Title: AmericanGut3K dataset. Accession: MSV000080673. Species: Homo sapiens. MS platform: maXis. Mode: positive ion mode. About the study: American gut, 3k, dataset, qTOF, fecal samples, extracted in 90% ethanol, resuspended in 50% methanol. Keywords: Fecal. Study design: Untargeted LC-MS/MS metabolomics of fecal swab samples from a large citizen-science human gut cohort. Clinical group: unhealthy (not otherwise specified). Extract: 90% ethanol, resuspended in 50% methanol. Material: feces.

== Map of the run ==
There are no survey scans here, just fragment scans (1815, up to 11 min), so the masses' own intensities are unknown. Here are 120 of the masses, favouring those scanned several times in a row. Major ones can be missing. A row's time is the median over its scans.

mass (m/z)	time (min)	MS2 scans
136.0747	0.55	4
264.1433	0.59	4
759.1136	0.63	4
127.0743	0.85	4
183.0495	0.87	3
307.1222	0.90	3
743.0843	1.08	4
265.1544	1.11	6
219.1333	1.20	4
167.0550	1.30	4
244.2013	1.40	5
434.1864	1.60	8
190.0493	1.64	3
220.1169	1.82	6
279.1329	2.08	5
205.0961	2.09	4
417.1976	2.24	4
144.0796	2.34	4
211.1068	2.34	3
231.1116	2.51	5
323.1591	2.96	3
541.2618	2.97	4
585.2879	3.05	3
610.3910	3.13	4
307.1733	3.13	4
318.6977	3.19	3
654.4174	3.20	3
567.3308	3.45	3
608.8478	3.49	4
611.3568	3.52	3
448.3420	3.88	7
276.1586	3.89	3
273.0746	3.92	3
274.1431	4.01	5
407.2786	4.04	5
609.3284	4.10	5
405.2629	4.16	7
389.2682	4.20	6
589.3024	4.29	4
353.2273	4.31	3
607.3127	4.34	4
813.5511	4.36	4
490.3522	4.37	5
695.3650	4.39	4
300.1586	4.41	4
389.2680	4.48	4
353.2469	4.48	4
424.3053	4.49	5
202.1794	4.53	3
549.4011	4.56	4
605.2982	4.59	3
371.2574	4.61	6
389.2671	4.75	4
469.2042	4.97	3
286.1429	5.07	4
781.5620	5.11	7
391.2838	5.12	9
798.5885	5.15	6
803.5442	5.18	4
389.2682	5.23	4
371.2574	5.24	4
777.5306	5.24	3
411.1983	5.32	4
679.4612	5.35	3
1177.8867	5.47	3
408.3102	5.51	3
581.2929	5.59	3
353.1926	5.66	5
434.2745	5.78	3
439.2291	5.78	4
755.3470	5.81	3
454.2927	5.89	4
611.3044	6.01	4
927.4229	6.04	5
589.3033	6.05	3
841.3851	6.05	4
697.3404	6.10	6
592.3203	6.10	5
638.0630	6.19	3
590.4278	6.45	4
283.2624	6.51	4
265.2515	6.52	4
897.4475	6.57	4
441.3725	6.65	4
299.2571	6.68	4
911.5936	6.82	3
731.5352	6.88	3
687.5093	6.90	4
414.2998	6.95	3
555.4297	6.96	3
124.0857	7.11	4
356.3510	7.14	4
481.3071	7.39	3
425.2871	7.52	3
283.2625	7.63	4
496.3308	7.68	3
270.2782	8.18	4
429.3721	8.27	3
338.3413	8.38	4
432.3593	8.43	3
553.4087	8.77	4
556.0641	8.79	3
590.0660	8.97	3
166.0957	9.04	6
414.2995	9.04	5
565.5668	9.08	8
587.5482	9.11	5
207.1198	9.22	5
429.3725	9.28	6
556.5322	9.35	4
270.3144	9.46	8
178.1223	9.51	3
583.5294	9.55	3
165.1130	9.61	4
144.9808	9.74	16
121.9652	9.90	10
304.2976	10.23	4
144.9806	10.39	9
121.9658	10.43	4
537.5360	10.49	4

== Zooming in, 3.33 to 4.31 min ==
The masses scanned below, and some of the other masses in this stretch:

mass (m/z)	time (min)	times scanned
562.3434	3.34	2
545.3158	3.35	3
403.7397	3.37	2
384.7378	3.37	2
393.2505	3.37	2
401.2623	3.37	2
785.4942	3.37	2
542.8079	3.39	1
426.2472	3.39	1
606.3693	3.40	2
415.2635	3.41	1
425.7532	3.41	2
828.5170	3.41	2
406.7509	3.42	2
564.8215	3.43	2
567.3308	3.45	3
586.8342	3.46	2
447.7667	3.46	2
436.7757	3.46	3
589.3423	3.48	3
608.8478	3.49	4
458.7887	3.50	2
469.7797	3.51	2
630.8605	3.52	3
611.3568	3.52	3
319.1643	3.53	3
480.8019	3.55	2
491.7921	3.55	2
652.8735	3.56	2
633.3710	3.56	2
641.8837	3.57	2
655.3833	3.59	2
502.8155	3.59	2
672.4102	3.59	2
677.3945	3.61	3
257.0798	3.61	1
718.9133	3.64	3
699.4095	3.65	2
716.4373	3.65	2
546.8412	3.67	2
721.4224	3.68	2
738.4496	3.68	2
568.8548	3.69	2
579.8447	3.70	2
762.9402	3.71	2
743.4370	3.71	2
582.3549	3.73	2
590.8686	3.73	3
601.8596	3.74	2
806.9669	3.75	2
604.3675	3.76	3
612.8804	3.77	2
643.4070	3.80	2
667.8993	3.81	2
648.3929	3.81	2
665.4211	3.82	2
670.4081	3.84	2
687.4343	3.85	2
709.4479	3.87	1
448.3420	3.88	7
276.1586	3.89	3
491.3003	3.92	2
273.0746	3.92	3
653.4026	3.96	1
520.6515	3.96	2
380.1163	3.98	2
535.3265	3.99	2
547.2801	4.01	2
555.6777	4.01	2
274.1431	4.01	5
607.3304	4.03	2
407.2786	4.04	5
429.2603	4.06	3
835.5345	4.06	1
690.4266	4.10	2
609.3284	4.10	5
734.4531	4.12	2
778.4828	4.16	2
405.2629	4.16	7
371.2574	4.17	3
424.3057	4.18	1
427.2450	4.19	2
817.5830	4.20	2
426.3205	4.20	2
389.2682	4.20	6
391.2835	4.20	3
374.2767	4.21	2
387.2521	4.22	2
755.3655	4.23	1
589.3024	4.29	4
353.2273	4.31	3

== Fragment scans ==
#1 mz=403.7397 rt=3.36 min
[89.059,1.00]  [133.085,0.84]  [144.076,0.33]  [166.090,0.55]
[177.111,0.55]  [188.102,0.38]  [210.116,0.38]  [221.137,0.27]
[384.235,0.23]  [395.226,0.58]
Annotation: Small ions: 89.059 C4H9O2+. No confident formula. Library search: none.

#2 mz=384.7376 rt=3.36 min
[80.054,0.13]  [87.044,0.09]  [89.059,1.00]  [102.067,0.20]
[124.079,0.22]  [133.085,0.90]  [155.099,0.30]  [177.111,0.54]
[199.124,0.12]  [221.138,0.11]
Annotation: Small ions: 89.059 C4H9O2+, 87.044 C4H7O2+. No confident formula. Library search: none.

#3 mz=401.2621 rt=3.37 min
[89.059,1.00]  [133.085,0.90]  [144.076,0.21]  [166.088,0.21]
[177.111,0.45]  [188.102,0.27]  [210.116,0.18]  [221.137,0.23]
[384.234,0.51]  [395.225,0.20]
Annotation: Best ion formula, uncertain: C20H37N2O6+. A better scan would help confirm this.
Peaks:
89.059 C4H9O2+
133.085 C6H13O3+
177.111 C8H17O4+
221.137 C10H21O5+
384.234 C20H34NO6+ (NH3 lost)

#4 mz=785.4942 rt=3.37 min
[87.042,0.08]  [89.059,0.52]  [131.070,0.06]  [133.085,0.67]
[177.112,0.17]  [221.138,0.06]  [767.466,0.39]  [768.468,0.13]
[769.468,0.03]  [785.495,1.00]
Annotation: [M+NH4]+ of C34H70O18; best candidate, uncertain: HO-PEG17-OH, OCCOCCOCCOCCOCCOCCOCCOCCOCCOCCOCCOCCOCCOCCOCCOCCOCCO. What was isolated is the M+1 isotope of that ion.

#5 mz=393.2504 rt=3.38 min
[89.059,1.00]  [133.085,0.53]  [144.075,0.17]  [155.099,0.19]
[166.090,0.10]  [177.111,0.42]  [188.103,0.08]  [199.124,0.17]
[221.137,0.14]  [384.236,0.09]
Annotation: Small ions: 89.059 C4H9O2+. No confident formula. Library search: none.

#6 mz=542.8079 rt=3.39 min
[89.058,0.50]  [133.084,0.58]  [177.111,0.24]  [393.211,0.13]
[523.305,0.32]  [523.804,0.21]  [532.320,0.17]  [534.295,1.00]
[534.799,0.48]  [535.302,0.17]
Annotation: Small ions: 89.058 C4H9O2+. No confident formula. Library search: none.

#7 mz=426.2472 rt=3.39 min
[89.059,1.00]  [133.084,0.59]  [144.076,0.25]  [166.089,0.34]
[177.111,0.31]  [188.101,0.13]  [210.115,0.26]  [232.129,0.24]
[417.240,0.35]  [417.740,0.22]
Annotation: Small ions: 89.059 C4H9O2+. No confident formula. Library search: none.

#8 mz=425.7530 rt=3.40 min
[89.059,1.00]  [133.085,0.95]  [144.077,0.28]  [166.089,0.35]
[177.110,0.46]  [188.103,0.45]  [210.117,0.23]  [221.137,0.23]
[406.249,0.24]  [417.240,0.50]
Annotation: Small ions: 89.059 C4H9O2+. No confident formula. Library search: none.

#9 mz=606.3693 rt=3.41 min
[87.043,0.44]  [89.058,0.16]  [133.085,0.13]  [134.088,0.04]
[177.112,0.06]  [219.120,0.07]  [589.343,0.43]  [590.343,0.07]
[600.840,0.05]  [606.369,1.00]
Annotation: Likely formula C26H52O14 ([M+NH4]+, ion C26H56NO14+).
Candidates for C26H52O14 [M+NH4]+, with the chance of each:
18% CC(=O)OCCOCCOCCOCCOCCOCCOCCOCCOCCOCCOCCOCCO (in silico)
4% COC(=O)CCOCCOCCOCCOCCOCCOCCOCCOCCOCCOCCOCCO
78% none of these
Peaks:
87.043 C4H7O2+
89.058 C4H9O2+
133.085 C6H13O3+
177.112 C8H17O4+
219.120 C10H19O5+
589.343 C26H53O14+ (NH3 lost)
606.369 C26H56NO14+ precursor

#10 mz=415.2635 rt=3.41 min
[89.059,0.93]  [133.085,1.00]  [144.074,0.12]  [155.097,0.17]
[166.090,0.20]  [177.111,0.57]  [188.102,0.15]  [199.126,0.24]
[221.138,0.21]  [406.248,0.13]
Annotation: Small ions: 144.074 C5H10N3O2+, 89.059 C4H9O2+. No confident formula. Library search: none.

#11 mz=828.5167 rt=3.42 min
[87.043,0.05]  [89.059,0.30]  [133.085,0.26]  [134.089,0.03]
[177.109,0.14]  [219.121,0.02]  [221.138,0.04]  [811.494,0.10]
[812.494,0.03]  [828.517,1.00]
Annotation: [M+NH4]+ of C36H74O19; best candidate, uncertain: OCCOCCOCCOCCOCCOCCOCCOCCOCCOCCOCCOCCOCCOCCOCCOCCOCCOCCO. Class: Organooxygen compounds.
Candidates for C36H74O19 [M+NH4]+, with the chance of each:
63% OCCOCCOCCOCCOCCOCCOCCOCCOCCOCCOCCOCCOCCOCCOCCOCCOCCOCCO
37% none of these
Peaks:
87.043 C4H7O2+
89.059 C4H9O2+
133.085 C6H13O3+
177.109 C8H17O4+
219.121 C10H19O5+
221.138 C10H21O5+
811.494 C36H75O19+ (NH3 lost)
828.517 C36H78NO19+ precursor

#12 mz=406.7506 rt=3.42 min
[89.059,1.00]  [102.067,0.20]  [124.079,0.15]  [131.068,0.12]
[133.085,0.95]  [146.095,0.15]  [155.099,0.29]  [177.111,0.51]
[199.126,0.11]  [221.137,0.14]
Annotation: Small ions: 89.059 C4H9O2+. No confident formula. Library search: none.

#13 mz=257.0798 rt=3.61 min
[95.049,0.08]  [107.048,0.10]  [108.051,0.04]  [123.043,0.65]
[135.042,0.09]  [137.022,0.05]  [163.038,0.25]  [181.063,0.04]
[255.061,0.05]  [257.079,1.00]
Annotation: [M+H]+ of C15H12O4. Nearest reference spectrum Dihydrodaidzein, O=C1c2ccc(O)cc2OCC1c1ccc(O)cc1; the fit is partial, so an isomer is as likely. Belongs to Phenylpropanoids and polyketides > Isoflavonoids.
Peaks:
95.049 C6H7O+
107.048 C7H7O+
123.043 C7H7O2+
135.042 C8H7O2+
137.022 C7H5O3+
163.038 C9H7O3+ (C6H6O lost)
181.063 C13H9O+ (C2H4O3 lost)
257.079 C15H13O4+ precursor

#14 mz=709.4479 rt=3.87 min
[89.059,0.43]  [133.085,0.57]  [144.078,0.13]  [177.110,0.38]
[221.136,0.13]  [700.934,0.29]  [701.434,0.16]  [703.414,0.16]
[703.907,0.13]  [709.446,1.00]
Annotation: Best ion formula, uncertain: C34H65N2O13+. This ion alone may not settle the call.
Peaks:
89.059 C4H9O2+
133.085 C6H13O3+
144.078 C10H10N+
177.110 C8H17O4+
221.136 C10H21O5+
709.446 C34H65N2O13+ precursor

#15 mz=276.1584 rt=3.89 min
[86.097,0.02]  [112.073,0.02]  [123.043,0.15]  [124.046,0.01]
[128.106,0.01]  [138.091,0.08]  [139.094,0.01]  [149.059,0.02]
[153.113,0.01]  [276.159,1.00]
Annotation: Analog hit: Piperanine | O=C(C=CCCc1ccc2c(c1)OCO2)N1CCCCC1 | [M+H]+ | delta -12.0000 | -C. Likely C16H21NO3, observed as [M+H]+. Treat the relationship as a lead only.
Peaks:
86.097 C5H12N+
112.073 C6H10NO+
123.043 C7H7O2+
128.106 C7H14NO+
138.091 C8H12NO+
149.059 C9H9O2+
276.159 C16H22NO3+ precursor

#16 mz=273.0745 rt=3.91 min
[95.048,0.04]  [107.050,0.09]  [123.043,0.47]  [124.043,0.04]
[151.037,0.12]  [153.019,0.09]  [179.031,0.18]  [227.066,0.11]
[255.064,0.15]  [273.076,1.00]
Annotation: Likely formula C15H12O5 ([M+H]+, ion C15H13O5+). Class: Isoflavonoids.
Candidates for C15H12O5 [M+H]+, with the chance of each:
52% BIDD:ER0071, O=C1c2c(O)cc(O)cc2OCC1c1ccc(O)cc1
18% 6-Hydroxydihydrodaidzein, O=C1c2cc(O)c(O)cc2OCC1c1ccc(O)cc1
5% 8-Hydroxydihydrodaidzein, O=C1c2ccc(O)c(O)c2OCC1c1ccc(O)cc1
4% 7,8-dihydroxy-3-(4-hydroxyphenyl)-3,4-dihydrochromen-2-one, O=C1Oc2c(ccc(O)c2O)CC1c1ccc(O)cc1
21% none of these
Peaks:
95.048 C6H7O+
107.050 C7H7O+
123.043 C7H7O2+
151.037 C8H7O3+
153.019 C7H5O4+
179.031 C9H7O4+ (C6H6O lost)
255.064 C15H11O4+ (H2O lost)
273.076 C15H13O5+ precursor

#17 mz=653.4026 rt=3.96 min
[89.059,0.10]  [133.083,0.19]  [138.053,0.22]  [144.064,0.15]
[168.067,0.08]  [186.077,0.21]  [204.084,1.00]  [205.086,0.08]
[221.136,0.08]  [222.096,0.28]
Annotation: Likely formula C34H56N2O10 ([M+H]+, ion C34H57N2O10+). Class: Steroids and steroid derivatives. A better scan would help confirm this.
Candidates for C34H56N2O10 [M+H]+, with the chance of each:
28% CC(=O)NC1C(OC2CC3CC(O)CCC3(C)C3CCC4(C)C(C(C)CCC(=O)NCC(=O)O)CCC4C23)OC(CO)C(O)C1O
28% CC(=O)NC1C(OC2CCC3(C)C(C2)CC(O)C2C3CCC3(C)C(C(C)CCC(=O)NCC(=O)O)CCC23)OC(CO)C(O)C1O
8% CC(=O)NC1C(OC2CCC3(C)C(CCC4C3CC(O)C3(C)C(C(C)CCC(=O)NCC(=O)O)CCC43)C2)OC(CO)C(O)C1O
36% none of these
Peaks:
138.053 C7H8NO2+
144.064 C6H10NO3+
186.077 C8H12NO4+
204.084 C8H14NO5+
222.096 C8H16NO6+

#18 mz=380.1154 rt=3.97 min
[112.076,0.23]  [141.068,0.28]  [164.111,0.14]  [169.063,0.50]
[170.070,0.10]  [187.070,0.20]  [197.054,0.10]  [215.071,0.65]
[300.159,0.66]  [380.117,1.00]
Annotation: Mass differences fit SO3 to 300.159. No confident formula. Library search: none.

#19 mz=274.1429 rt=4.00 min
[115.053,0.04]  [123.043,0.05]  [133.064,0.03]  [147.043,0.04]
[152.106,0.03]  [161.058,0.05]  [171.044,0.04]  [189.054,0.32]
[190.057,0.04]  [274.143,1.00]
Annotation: Ion formula C16H20NO3+; adduct and structure open.
Peaks:
115.053 C9H7+
123.043 C7H7O2+
133.064 C9H9O+
147.043 C9H7O2+
152.106 C9H14NO+
161.058 C10H9O2+
171.044 C11H7O2+
189.054 C11H9O3+ (C5H11N lost)
274.143 C16H20NO3+ precursor

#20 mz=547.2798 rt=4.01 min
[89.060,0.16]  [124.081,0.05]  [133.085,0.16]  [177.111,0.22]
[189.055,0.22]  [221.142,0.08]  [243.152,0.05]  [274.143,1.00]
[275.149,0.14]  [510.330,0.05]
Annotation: Best ion formula, uncertain: C32H39N2O6+. A better scan would help confirm this.
Peaks:
189.055 C11H9O3+
274.143 C16H20NO3+

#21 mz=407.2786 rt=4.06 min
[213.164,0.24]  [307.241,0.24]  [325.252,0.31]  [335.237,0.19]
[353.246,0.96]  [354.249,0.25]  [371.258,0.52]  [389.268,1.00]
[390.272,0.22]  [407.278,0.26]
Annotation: Tentative: 3-alpha-7-beta-12-keto (C24H38O5, [M+H]+), CC(CCC(=O)O)C1CCC2C3C(O)CC4CC(O)CCC4(C)C3CC(=O)C12C, or a close isomer. Compound class: Steroids and steroid derivatives.
Peaks:
213.164 C16H21+
307.241 C23H31+
325.252 C23H33O+
335.237 C24H31O+
353.246 C24H33O2+ (3 H2O lost)
371.258 C24H35O3+ (2 H2O lost)
389.268 C24H37O4+ (H2O lost)
407.278 C24H39O5+ precursor

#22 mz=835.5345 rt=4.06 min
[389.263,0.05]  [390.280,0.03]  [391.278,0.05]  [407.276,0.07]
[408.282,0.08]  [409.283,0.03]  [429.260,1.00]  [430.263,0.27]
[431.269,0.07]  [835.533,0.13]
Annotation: Comes out with scan 21, and the two masses fit one molecule, C24H38O5, as [M+H]+ there and [2M+Na]+ here. The ion is then C48H76NaO10+.

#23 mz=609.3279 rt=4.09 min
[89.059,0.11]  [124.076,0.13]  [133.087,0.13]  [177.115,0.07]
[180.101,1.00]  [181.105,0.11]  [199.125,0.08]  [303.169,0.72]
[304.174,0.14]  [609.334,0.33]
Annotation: Likely formula C33H44N4O7 ([M+H]+, ion C33H45N4O7+). Class: Tetrapyrroles and derivatives.
Candidates for C33H44N4O7 [M+H]+, with the chance of each:
12% CCC1=C(C)C(Cc2[nH]c(Cc3[nH]c(CC4NC(=O)C(C)=C4CCO)c(C)c3CCC(=O)O)c(CCC(=O)O)c2C)NC1=O
3% CCC1C(=O)NC(Cc2[nH]c(Cc3[nH]c(C=C4NC(=O)C(C)C4CC)c(C)c3CCC(=O)O)c(CCC(=O)O)c2C)C1=CO
85% none of these
Peaks:
124.076 C7H10NO+
180.101 C10H14NO2+

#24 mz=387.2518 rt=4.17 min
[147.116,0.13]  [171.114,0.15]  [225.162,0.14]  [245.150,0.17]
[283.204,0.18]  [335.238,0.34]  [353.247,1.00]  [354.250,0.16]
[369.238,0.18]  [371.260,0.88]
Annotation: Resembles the [M+H-2H2O]+ spectrum of 3alpha,6beta,7beta,12alpha-Tetrahydroxy-5beta-cholan-24-oic Acid (CC(CCC(=O)O)C1CCC2C3C(O)C(O)C4CC(O)CCC4(C)C3CC(O)C12C, m/z 389.2686); the precursor differs by -H2. That gives C24H35O4+. The scaffold is a hypothesis.
Peaks:
147.116 C11H15+
171.114 C13H15+
225.162 C17H21+
245.150 C16H21O2+
369.238 C24H33O3+ (H2O lost)

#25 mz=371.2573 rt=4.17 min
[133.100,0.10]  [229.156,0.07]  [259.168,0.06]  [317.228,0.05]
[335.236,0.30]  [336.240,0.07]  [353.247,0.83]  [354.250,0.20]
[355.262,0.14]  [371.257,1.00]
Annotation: Ion formula C24H35O3+; adduct and structure open. Class: Steroids and steroid derivatives.
Peaks:
133.100 C10H13+
229.156 C16H21O+
259.168 C17H23O2+
317.228 C24H29+ (3 H2O lost)
335.236 C24H31O+ (2 H2O lost)
353.247 C24H33O2+ (H2O lost)
371.257 C24H35O3+ precursor

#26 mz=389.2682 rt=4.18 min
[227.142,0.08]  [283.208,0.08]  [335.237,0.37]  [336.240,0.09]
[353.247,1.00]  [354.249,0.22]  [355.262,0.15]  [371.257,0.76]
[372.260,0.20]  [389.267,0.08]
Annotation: Ion formula C24H37O4+; adduct and structure open. Class: Steroids and steroid derivatives. May be an in-source fragment.
Peaks:
227.142 C16H19O+
335.237 C24H31O+ (3 H2O lost)
353.247 C24H33O2+ (2 H2O lost)
371.257 C24H35O3+ (H2O lost)
389.267 C24H37O4+ precursor

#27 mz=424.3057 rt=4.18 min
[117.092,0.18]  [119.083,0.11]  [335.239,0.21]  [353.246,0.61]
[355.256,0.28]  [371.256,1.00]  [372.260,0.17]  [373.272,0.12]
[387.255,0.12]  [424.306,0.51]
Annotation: Ion formula C24H42NO5+; adduct and structure open. Class: Steroids and steroid derivatives.
Candidates for C24H38O5 [M+NH4]+, with the chance of each:
10% 3-alpha-7-beta-12-keto, CC(CCC(=O)O)C1CCC2C3C(O)CC4CC(O)CCC4(C)C3CC(=O)C12C
9% 7-Ketodeoxycholic acid, CC(CCC(=O)O)C1CCC2C3C(=O)CC4CC(O)CCC4(C)C3CC(O)C12C
4% 3beta,7alpha,12alpha-Trihydroxychol-5-en-24-oic Acid, CC(CCC(=O)O)C1CCC2C3C(O)C=C4CC(O)CCC4(C)C3CC(O)C12C
77% none of these
Peaks:
119.083 C9H11+
353.246 C24H33O2+
371.256 C24H35O3+ (2 H2O + NH3 lost)
424.306 C24H42NO5+ precursor

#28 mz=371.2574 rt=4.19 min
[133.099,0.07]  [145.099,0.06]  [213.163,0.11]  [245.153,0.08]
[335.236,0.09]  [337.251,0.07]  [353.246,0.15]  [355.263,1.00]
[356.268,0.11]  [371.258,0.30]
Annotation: Level 3: related to the [M+H-2H2O]+ ion of 6a,12a-Dihydroxylithocholic acid, CC(CCC(=O)O)C1CCC2C3CC(O)C4CC(O)CCC4(C)C3CC(O)C12C, with -H2 (-2.0157 Da). Ion formula C24H35O3+. The formula is firmer than the structure.
Peaks:
133.099 C10H13+
145.099 C11H13+
213.163 C16H21+
245.153 C16H21O2+
335.236 C24H31O+ (2 H2O lost)
353.246 C24H33O2+ (H2O lost)
371.258 C24H35O3+ precursor

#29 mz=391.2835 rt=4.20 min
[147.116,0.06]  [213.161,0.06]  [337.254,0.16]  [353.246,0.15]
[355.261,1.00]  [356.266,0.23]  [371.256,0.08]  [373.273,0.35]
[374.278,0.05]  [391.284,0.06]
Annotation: Ion formula C24H39O4+; adduct and structure open. Class: Steroids and steroid derivatives. May be an in-source fragment.
Peaks:
147.116 C11H15+
213.161 C16H21+
337.254 C24H33O+ (3 H2O lost)
355.261 C24H35O2+ (2 H2O lost)
373.273 C24H37O3+ (H2O lost)
391.284 C24H39O4+ precursor

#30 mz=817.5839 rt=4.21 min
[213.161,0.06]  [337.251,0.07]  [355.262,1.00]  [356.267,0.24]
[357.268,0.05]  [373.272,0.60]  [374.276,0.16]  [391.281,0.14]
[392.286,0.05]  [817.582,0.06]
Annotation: Ion formula C48H81O10+; adduct and structure open. Class: Steroids and steroid derivatives.
Peaks:
213.161 C16H21+
337.251 C24H33O+
355.262 C24H35O2+
373.272 C24H37O3+
391.281 C24H39O4+
817.582 C48H81O10+ precursor

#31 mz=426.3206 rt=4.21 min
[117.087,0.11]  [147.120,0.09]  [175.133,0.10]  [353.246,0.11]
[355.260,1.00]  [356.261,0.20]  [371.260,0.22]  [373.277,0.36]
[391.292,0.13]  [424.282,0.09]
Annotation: Ion formula C24H44NO5+; adduct and structure open. Class: Steroids and steroid derivatives.
Peaks:
175.133 C9H19O3+
355.260 C24H35O2+

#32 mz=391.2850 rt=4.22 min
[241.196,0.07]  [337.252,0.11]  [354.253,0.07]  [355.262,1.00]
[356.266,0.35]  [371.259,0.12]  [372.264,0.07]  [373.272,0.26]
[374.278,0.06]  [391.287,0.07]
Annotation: Ion formula C24H39O4+; adduct and structure open. Class: Steroids and steroid derivatives. May be an in-source fragment.
Peaks:
241.196 C18H25+
337.252 C24H33O+ (3 H2O lost)
355.262 C24H35O2+ (2 H2O lost)
373.272 C24H37O3+ (H2O lost)

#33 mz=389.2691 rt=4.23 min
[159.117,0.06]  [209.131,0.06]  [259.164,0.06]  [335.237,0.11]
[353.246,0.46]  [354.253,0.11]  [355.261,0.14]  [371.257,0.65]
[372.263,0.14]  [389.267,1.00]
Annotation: Ion formula C24H37O4+; adduct and structure open. Class: Steroids and steroid derivatives. May be an in-source fragment.
Peaks:
159.117 C12H15+
209.131 C16H17+
335.237 C24H31O+ (3 H2O lost)
353.246 C24H33O2+ (2 H2O lost)
371.257 C24H35O3+ (H2O lost)
389.267 C24H37O4+ precursor

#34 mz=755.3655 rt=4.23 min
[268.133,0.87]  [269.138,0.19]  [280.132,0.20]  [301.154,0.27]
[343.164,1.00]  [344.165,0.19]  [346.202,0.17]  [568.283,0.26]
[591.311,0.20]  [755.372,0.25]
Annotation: Best ion formula, uncertain: C34H59O18+. A better scan would help confirm this.
Peaks:
301.154 C22H21O+
343.164 C24H23O2+
591.311 C32H47O10+
755.372 C34H59O18+ precursor

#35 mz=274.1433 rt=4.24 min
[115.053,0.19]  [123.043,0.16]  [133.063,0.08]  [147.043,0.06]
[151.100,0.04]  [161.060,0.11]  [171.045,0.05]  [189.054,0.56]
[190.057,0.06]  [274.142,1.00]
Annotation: Ion formula C16H20NO3+; adduct and structure open.
Peaks:
115.053 C9H7+
123.043 C7H7O2+
133.063 C9H9O+
147.043 C9H7O2+
161.060 C10H9O2+
171.045 C11H7O2+
189.054 C11H9O3+ (C5H11N lost)
274.142 C16H20NO3+ precursor

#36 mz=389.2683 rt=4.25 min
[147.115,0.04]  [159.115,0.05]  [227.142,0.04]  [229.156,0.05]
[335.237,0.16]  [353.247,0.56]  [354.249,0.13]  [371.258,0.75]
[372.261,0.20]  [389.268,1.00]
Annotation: Ion formula C24H37O4+; adduct and structure open. Class: Steroids and steroid derivatives. May be an in-source fragment.
Peaks:
147.115 C11H15+
159.115 C12H15+
227.142 C16H19O+
229.156 C16H21O+
335.237 C24H31O+ (3 H2O lost)
353.247 C24H33O2+ (2 H2O lost)
371.258 C24H35O3+ (H2O lost)
389.268 C24H37O4+ precursor

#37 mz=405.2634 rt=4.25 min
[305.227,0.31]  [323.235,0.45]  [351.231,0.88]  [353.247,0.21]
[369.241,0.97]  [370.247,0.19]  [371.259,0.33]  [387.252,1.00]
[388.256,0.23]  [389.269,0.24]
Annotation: Formula C24H36O5, ion [M+H]+. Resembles 3a-7,12-diketo-cholanic-acid (CC(CCC(=O)O)C1CCC2C3C(=O)CC4CC(O)CCC4(C)C3CC(=O)C12C) but not peak for peak; possibly an isomer. (Lipids and lipid-like molecules / Steroids and steroid derivatives).
Peaks:
323.235 C23H31O+
351.231 C24H31O2+ (3 H2O lost)
369.241 C24H33O3+ (2 H2O lost)
387.252 C24H35O4+ (H2O lost)

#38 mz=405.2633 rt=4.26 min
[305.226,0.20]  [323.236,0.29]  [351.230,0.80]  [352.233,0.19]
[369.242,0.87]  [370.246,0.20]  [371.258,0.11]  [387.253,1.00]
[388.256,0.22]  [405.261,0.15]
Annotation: Tentative: 3a-7,12-diketo-cholanic-acid (C24H36O5, [M+H]+), CC(CCC(=O)O)C1CCC2C3C(=O)CC4CC(O)CCC4(C)C3CC(=O)C12C, or a close isomer. Class: Steroids and steroid derivatives.
Peaks:
305.226 C23H29+
323.236 C23H31O+
351.230 C24H31O2+ (3 H2O lost)
369.242 C24H33O3+ (2 H2O lost)
387.253 C24H35O4+ (H2O lost)
405.261 C24H37O5+ precursor

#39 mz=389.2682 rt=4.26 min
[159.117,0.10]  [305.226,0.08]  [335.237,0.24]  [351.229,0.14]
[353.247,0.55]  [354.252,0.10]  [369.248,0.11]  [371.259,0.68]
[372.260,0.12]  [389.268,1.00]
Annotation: Ion formula C24H37O4+; adduct and structure open. Class: Steroids and steroid derivatives. May be an in-source fragment.
Peaks:
159.117 C12H15+
305.226 C23H29+
335.237 C24H31O+ (3 H2O lost)
353.247 C24H33O2+ (2 H2O lost)
371.259 C24H35O3+ (H2O lost)
389.268 C24H37O4+ precursor

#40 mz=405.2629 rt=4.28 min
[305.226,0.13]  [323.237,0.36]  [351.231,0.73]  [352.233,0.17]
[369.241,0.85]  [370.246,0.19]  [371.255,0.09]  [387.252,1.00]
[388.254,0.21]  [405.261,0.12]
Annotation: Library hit: 3a-7,12-diketo-cholanic-acid; C24H36O5; [M+H]+; CC(CCC(=O)O)C1CCC2C3C(=O)CC4CC(O)CCC4(C)C3CC(=O)C12C. Class: Lipids and lipid-like molecules > Steroids and steroid derivatives.
Peaks:
305.226 C23H29+
323.237 C23H31O+
351.231 C24H31O2+ (3 H2O lost)
369.241 C24H33O3+ (2 H2O lost)
387.252 C24H35O4+ (H2O lost)
405.261 C24H37O5+ precursor

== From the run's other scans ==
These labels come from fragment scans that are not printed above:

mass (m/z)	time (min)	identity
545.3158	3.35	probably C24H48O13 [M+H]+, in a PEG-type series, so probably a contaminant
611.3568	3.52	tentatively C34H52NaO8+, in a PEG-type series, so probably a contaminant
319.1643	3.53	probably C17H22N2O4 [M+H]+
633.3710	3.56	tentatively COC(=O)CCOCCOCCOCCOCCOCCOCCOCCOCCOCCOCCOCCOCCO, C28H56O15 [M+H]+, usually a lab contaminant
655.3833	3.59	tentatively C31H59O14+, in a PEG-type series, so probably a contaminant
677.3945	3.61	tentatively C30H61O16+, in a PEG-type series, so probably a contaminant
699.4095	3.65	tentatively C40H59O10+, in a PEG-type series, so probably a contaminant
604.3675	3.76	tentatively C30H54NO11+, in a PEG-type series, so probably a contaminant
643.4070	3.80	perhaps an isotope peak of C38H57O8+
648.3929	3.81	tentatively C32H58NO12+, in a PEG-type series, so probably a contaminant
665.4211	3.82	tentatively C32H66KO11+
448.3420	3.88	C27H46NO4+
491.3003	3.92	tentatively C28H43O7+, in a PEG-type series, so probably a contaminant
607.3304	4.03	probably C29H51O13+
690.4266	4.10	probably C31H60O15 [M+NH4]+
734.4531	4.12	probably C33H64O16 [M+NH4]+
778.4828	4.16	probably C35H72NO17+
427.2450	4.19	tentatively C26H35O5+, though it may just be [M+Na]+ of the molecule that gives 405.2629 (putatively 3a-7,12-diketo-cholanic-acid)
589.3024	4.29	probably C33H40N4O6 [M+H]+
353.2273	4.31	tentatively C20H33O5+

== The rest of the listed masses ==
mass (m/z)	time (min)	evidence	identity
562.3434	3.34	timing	probably [M+NH4]+ of the molecule that gives 545.3158 (C24H48O13), in a PEG-type series, so probably a contaminant
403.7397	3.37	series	likely a PEG-type polymer or detergent, one of a series with steps of C2H4O
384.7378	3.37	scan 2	not assigned
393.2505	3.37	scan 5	not assigned
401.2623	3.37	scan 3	tentatively C20H37N2O6+
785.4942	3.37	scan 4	perhaps an isotope peak of C34H74NO18+
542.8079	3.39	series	likely a PEG-type polymer or detergent, one of a series with steps of C2H4O
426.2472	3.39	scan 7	not assigned
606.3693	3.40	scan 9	probably C26H52O14 [M+NH4]+, in a PEG-type series, so probably a contaminant
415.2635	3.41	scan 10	not assigned
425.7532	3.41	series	likely a PEG-type polymer or detergent, one of a series with steps of C2H4O
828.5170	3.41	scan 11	tentatively OCCOCCOCCOCCOCCOCCOCCOCCOCCOCCOCCOCCOCCOCCOCCOCCOCCOCCO, C36H74O19 [M+NH4]+, usually a lab contaminant
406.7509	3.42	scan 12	not assigned
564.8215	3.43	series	likely a PEG-type polymer or detergent, one of a series with steps of C2H4O
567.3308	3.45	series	likely a PEG-type polymer or detergent, one of a series with steps of C2H4O
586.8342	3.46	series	likely a PEG-type polymer or detergent, one of a series with steps of C2H4O
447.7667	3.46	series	likely a PEG-type polymer or detergent, one of a series with steps of C2H4O
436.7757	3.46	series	likely a PEG-type polymer or detergent, one of a series with steps of C2H4O
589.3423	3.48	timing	probably [M+H]+ of the molecule that gives 606.3693 (C26H52O14), in a PEG-type series, so probably a contaminant
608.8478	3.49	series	likely a PEG-type polymer or detergent, one of a series with steps of C2H4O
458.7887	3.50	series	likely a PEG-type polymer or detergent, one of a series with steps of C2H4O
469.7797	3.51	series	likely a PEG-type polymer or detergent, one of a series with steps of C2H4O
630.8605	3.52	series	likely a PEG-type polymer or detergent, one of a series with steps of C2H4O
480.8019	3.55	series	likely a PEG-type polymer or detergent, one of a series with steps of C2H4O
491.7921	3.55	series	likely a PEG-type polymer or detergent, one of a series with steps of C2H4O
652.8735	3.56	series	likely a PEG-type polymer or detergent, one of a series with steps of C2H4O
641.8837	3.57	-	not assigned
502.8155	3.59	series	likely a PEG-type polymer or detergent, one of a series with steps of C2H4O
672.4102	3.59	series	likely a PEG-type polymer or detergent, one of a series with steps of C2H4O
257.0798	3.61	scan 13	tentatively Dihydrodaidzein or an isomer, C15H12O4 [M+H]+
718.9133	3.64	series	likely a PEG-type polymer or detergent, one of a series with steps of C2H4O
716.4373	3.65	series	likely a PEG-type polymer or detergent, one of a series with steps of C2H4O
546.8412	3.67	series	likely a PEG-type polymer or detergent, one of a series with steps of C2H4O
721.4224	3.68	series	likely a PEG-type polymer or detergent, one of a series with steps of C2H4O
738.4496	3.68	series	likely a PEG-type polymer or detergent, one of a series with steps of C2H4O
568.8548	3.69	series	likely a PEG-type polymer or detergent, one of a series with steps of C2H4O
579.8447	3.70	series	likely a PEG-type polymer or detergent, one of a series with steps of C2H4O
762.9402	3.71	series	likely a PEG-type polymer or detergent, one of a series with steps of C2H4O
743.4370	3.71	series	likely a PEG-type polymer or detergent, one of a series with steps of C2H4O
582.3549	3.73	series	likely a PEG-type polymer or detergent, one of a series with steps of C2H4O
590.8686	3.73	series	likely a PEG-type polymer or detergent, one of a series with steps of C2H4O
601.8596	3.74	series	likely a PEG-type polymer or detergent, one of a series with steps of C2H4O
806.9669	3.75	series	likely a PEG-type polymer or detergent, one of a series with steps of C2H4O
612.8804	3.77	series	likely a PEG-type polymer or detergent, one of a series with steps of C2H4O
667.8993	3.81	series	likely a PEG-type polymer or detergent, one of a series with steps of C2H4O
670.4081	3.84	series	likely a PEG-type polymer or detergent, one of a series with steps of C2H4O
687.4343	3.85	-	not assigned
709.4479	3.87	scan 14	tentatively C34H65N2O13+
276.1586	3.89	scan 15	probably C16H21NO3 [M+H]+
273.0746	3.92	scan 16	probably C15H12O5 [M+H]+
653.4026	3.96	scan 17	probably C34H56N2O10 [M+H]+
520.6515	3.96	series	likely a PEG-type polymer or detergent, one of a series with steps of C2H4O
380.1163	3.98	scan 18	not assigned
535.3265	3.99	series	likely a PEG-type polymer or detergent, one of a series with steps of C2H4O
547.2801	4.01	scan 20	tentatively C32H39N2O6+
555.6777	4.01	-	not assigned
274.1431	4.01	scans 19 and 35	C16H20NO3+
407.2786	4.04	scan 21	tentatively 3-alpha-7-beta-12-keto or an isomer, C24H38O5 [M+H]+
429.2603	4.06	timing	probably [M+Na]+ of the molecule that gives 407.2786 (tentatively 3-alpha-7-beta-12-keto or an isomer)
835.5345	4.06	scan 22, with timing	probably [2M+Na]+ of the molecule that gives 407.2786 (tentatively 3-alpha-7-beta-12-keto or an isomer)
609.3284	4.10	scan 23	probably C33H44N4O7 [M+H]+
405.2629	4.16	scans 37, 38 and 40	putatively 3a-7,12-diketo-cholanic-acid, C24H36O5 [M+H]+
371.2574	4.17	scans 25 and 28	C24H35O3+
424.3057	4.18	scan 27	C24H42NO5+
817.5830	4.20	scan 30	C48H81O10+
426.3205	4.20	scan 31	C24H44NO5+
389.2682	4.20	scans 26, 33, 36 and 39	C24H37O4+
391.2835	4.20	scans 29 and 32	C24H39O4+
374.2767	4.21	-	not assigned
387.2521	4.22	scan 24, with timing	probably [M+H-H2O]+ of the molecule that gives 405.2629 (putatively 3a-7,12-diketo-cholanic-acid)
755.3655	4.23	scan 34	tentatively C34H59O18+

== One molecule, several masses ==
- At 3.35 min, 2 masses probably come from one molecule, C24H48O13, in a PEG-type series, so probably a contaminant: 545.3158 [M+H]+ and 562.3434 [M+NH4]+.
- At 3.40 min, 2 masses probably come from one molecule, C26H52O14, in a PEG-type series, so probably a contaminant: 606.3693 [M+NH4]+ and 589.3423 [M+H]+.
- At 4.04 min, 3 masses probably come from one molecule, tentatively 3-alpha-7-beta-12-keto or an isomer (C24H38O5): 407.2786 [M+H]+, 429.2603 [M+Na]+ and 835.5345 [2M+Na]+.
- At 4.16 min, 2 masses probably come from one molecule, putatively 3a-7,12-diketo-cholanic-acid (C24H36O5): 405.2629 [M+H]+ and 387.2521 [M+H-H2O]+.